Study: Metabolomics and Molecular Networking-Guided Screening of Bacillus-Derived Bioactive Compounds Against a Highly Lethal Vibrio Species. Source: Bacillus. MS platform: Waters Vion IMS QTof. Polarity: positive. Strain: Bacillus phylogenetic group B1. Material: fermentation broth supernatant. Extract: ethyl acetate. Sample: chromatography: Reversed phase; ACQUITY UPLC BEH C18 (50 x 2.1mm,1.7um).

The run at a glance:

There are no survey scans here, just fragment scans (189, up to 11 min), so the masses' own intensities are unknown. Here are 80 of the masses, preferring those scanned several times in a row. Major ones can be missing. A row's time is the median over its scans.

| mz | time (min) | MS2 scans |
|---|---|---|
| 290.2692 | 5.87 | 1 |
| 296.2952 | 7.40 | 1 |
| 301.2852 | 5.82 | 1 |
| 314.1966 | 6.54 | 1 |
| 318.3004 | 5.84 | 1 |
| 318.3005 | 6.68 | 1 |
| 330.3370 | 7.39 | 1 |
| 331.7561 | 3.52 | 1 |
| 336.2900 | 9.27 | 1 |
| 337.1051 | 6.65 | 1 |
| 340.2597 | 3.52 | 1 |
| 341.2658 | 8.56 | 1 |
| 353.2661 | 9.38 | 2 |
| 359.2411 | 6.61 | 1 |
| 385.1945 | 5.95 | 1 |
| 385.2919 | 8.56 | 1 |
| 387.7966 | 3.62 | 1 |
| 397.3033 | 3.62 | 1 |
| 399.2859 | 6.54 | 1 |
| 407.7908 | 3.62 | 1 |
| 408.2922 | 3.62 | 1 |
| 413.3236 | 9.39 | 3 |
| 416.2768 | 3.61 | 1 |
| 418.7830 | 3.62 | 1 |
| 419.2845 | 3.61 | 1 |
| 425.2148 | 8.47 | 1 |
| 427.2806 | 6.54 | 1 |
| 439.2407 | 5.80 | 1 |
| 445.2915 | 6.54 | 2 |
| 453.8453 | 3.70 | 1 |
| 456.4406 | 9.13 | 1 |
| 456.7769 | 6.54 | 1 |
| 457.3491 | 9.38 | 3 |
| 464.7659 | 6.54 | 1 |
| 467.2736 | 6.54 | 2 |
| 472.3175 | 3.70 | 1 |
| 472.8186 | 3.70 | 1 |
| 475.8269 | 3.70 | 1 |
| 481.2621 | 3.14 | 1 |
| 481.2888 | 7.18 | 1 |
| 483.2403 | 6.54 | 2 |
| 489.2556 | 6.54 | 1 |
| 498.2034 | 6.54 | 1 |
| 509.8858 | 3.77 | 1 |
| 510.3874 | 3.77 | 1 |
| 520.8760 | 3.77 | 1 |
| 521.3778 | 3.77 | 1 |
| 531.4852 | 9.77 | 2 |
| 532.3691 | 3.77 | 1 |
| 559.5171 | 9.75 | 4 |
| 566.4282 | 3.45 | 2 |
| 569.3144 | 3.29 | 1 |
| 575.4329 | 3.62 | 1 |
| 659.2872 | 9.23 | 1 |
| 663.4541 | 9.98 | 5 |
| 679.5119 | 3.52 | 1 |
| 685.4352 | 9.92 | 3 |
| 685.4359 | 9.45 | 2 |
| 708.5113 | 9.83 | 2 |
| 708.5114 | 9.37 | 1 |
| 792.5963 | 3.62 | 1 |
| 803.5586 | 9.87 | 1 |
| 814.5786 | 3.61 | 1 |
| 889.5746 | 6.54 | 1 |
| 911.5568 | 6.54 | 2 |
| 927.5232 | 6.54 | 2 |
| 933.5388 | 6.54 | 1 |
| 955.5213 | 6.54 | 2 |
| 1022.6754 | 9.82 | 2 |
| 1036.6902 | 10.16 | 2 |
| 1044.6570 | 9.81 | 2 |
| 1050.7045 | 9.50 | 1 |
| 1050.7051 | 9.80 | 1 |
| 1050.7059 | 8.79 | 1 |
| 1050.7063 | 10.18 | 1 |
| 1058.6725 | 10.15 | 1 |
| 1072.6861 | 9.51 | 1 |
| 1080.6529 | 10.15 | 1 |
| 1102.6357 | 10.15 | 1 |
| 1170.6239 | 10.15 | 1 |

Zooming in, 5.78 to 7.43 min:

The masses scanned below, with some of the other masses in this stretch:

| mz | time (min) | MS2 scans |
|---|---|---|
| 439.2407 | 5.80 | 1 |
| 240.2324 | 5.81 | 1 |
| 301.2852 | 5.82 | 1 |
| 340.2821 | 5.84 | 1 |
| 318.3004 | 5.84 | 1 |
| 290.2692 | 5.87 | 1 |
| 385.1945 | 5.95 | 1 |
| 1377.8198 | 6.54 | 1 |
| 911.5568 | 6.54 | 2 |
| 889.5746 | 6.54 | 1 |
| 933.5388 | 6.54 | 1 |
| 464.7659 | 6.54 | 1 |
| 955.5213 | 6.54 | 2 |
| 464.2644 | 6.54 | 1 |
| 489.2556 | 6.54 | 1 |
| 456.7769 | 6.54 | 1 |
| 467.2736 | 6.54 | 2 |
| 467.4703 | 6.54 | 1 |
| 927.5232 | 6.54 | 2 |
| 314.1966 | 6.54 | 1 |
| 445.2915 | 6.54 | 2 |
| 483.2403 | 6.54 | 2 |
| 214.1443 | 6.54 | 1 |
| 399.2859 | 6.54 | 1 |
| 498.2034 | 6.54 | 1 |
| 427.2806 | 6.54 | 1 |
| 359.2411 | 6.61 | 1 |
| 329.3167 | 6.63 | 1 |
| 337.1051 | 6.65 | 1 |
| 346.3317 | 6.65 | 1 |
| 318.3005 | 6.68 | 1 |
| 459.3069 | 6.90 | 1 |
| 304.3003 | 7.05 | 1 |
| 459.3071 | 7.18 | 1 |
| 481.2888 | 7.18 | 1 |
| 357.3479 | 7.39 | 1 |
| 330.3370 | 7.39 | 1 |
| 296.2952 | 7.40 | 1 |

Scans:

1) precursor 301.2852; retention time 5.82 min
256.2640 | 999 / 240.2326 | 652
Ion formula C17H37N2O2+; adduct and structure open. A better scan would help confirm this.
Annotated peaks:
256.2640 C16H34NO+ loss of CH3NO
240.2326 C15H30NO+ loss of C2H7NO

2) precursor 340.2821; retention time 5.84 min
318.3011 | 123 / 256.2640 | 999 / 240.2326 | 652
Likely formula C18H39NO3 ([M+Na]+, ion C18H39NNaO3+). Likely class: Organonitrogen compounds. Another ion of the same compound would help confirm this.
Annotated peaks:
256.2640 C16H34NO+ loss of C2H5NaO2
240.2326 C15H30NO+

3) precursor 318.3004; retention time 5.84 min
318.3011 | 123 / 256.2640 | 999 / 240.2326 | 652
Elutes with scan 2, and the two masses fit one molecule, C18H39NO3, as [M+Na]+ there and [M+H]+ here. That would make the ion C18H40NO3+.
Annotated peaks:
318.3011 C18H40NO3+ precursor
256.2640 C16H34NO+ loss of C2H6O2
240.2326 C15H30NO+

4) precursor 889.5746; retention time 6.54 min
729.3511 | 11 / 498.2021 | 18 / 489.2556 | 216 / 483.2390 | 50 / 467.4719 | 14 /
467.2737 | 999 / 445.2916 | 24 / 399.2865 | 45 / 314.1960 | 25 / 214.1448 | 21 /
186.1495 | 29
Tentative composition C44H81N4O14+. Another ion of the same compound would help confirm this.
Annotated peaks:
399.2865 C21H39N2O5+

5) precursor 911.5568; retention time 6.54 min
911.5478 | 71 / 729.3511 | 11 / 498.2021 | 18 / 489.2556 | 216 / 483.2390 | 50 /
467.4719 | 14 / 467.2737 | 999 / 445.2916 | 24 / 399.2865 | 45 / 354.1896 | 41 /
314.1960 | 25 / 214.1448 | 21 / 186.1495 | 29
Tentative composition C44H80N4NaO14+. Another ion of the same compound would help confirm this.

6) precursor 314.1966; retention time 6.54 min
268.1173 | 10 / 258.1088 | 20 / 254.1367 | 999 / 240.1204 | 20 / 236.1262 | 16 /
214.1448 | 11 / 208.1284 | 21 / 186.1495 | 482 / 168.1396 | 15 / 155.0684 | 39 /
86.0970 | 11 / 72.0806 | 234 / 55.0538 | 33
Tentative composition C16H28NO5+. A better scan would help confirm this.

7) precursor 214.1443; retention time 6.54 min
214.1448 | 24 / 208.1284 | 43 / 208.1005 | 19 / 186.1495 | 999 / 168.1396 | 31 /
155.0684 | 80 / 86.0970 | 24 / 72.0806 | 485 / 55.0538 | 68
Ion formula C11H20NO3+; adduct and structure open. A better scan would help confirm this.
Annotated peaks:
214.1448 C11H20NO3+ precursor
186.1495 C10H20NO2+ loss of CO
72.0806 C4H10N+
55.0538 C4H7+

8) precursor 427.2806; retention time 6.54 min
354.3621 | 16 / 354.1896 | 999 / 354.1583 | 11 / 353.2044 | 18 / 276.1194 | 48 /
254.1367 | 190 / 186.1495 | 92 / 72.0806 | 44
Tentative composition C22H39N2O6+. Likely class: Peptidomimetics. A better scan would help confirm this.
Annotated peaks:
354.1896 C18H28NO6+ loss of C4H11N
186.1495 C10H20NO2+
72.0806 C4H10N+

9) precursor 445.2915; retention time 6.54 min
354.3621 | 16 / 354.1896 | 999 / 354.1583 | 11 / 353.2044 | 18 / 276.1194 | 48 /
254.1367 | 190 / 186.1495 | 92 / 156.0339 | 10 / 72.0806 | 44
Ion formula C22H41N2O7+; adduct and structure open. Another ion of the same compound would help confirm this. Some main peaks are unassigned, so the spectrum may be mixed.

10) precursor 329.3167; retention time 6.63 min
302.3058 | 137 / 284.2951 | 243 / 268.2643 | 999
Ion formula C19H41N2O2+; adduct and structure open.
Annotated peaks:
302.3058 C18H40NO2+ loss of HCN
284.2951 C18H38NO+ loss of CH3NO
268.2643 C17H34NO+ loss of C2H7NO
Candidates for C19H40N2O2 [M+H]+, with the chance of each:
N,N-dimethyl-3-(tetradecanoylamino)propan-1-amine oxide, CCCCCCCCCCCCCC(=O)NCCC[N+](C)(C)[O-]: 20%
not listed: 80%

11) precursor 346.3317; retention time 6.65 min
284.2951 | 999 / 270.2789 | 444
Ion formula C20H44NO3+; adduct and structure open.
Annotated peaks:
284.2951 C18H38NO+ loss of C2H6O2
270.2789 C17H36NO+ loss of C3H8O2

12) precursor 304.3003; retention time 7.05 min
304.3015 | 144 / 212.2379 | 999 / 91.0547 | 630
[M]+ of C21H38N: Benzododecinium, CCCCCCCCCCCC[N+](C)(C)Cc1ccccc1, or an isomer much like it. Likely class: Benzene and substituted derivatives.
Annotated peaks:
304.3015 C21H38N+ precursor
212.2379 C14H30N+ loss of C7H8
91.0547 C7H7+

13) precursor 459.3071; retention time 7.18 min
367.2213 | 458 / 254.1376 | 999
Likely formula C23H42N2O7 ([M+H]+, ion C23H43N2O7+). Likely class: Peptidomimetics. Another ion of the same compound would help confirm this.
Annotated peaks:
254.1376 C13H20NO4+

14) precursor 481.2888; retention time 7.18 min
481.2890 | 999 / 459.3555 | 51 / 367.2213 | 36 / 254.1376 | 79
Appears at about the same time as scan 13, and the two masses fit one molecule, C23H42N2O7, as [M+H]+ there and [M+Na]+ here. That would make the ion C23H42N2NaO7+.

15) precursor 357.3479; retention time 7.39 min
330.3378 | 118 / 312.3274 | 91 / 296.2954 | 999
Ion formula C21H45N2O2+; adduct and structure open.
Annotated peaks:
330.3378 C20H44NO2+ loss of HCN
312.3274 C20H42NO+ loss of CH3NO
296.2954 C19H38NO+ loss of C2H7NO

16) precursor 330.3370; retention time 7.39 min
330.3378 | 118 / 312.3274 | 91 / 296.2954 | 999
Ion formula C20H44NO2+; adduct and structure open.
Annotated peaks:
330.3378 C20H44NO2+ precursor
312.3274 C20H42NO+ loss of H2O
296.2954 C19H38NO+

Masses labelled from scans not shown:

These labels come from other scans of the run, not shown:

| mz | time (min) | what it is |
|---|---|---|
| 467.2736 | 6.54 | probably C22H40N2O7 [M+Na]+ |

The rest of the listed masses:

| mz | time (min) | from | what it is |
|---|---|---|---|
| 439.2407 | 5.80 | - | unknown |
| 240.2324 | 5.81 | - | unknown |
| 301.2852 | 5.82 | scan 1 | probably C17H37N2O2+ |
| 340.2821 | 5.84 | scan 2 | probably C18H39NO3 [M+Na]+ |
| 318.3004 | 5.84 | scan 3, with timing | probably [M+H]+ of the molecule that gives 340.2821 (C18H39NO3) |
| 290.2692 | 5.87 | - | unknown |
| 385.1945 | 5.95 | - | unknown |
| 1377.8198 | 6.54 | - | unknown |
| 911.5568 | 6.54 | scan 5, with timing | probably [2M+Na]+ of the molecule that gives 467.2736 (C22H40N2O7) |
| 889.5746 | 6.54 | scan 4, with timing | probably [2M+H]+ of the molecule that gives 467.2736 (C22H40N2O7) |
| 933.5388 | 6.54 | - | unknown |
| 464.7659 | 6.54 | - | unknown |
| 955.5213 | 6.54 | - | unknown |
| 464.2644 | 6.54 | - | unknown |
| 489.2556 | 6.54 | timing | probably [M+2Na-H]+ of the molecule that gives 467.2736 (C22H40N2O7) |
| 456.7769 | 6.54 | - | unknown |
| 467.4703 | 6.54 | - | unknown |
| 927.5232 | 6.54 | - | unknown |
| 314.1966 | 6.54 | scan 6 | tentatively C16H28NO5+ |
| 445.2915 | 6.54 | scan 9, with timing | probably [M+H]+ of the molecule that gives 467.2736 (C22H40N2O7) |
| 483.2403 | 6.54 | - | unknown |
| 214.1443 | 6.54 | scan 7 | probably C11H20NO3+ |
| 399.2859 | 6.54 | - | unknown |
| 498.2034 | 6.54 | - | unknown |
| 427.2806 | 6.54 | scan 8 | tentatively C22H39N2O6+ |
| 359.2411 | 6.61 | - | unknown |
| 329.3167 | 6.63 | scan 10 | C19H41N2O2+ |
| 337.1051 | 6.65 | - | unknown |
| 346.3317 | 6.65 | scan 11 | C20H44NO3+ |
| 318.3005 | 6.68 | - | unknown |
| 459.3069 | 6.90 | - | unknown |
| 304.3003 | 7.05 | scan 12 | Benzododecinium or an isomer, C21H38N [M]+, usually a lab contaminant |
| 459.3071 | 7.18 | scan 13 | probably C23H42N2O7 [M+H]+ |
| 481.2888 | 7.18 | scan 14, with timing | probably [M+Na]+ of the molecule that gives 459.3071 (C23H42N2O7) |
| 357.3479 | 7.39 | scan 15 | C21H45N2O2+ |
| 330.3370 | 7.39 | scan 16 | C20H44NO2+ |
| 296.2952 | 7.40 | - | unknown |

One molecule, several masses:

- At 5.84 min, 2 masses probably come from one molecule, C18H39NO3: 340.2821 [M+Na]+ and 318.3004 [M+H]+.
- At 6.54 min, 5 masses probably come from one molecule, C22H40N2O7: 467.2736 [M+Na]+, 445.2915 [M+H]+, 489.2556 [M+2Na-H]+, 889.5746 [2M+H]+ and 911.5568 [2M+Na]+.
- At 7.18 min, 2 masses probably come from one molecule, C23H42N2O7: 459.3071 [M+H]+ and 481.2888 [M+Na]+.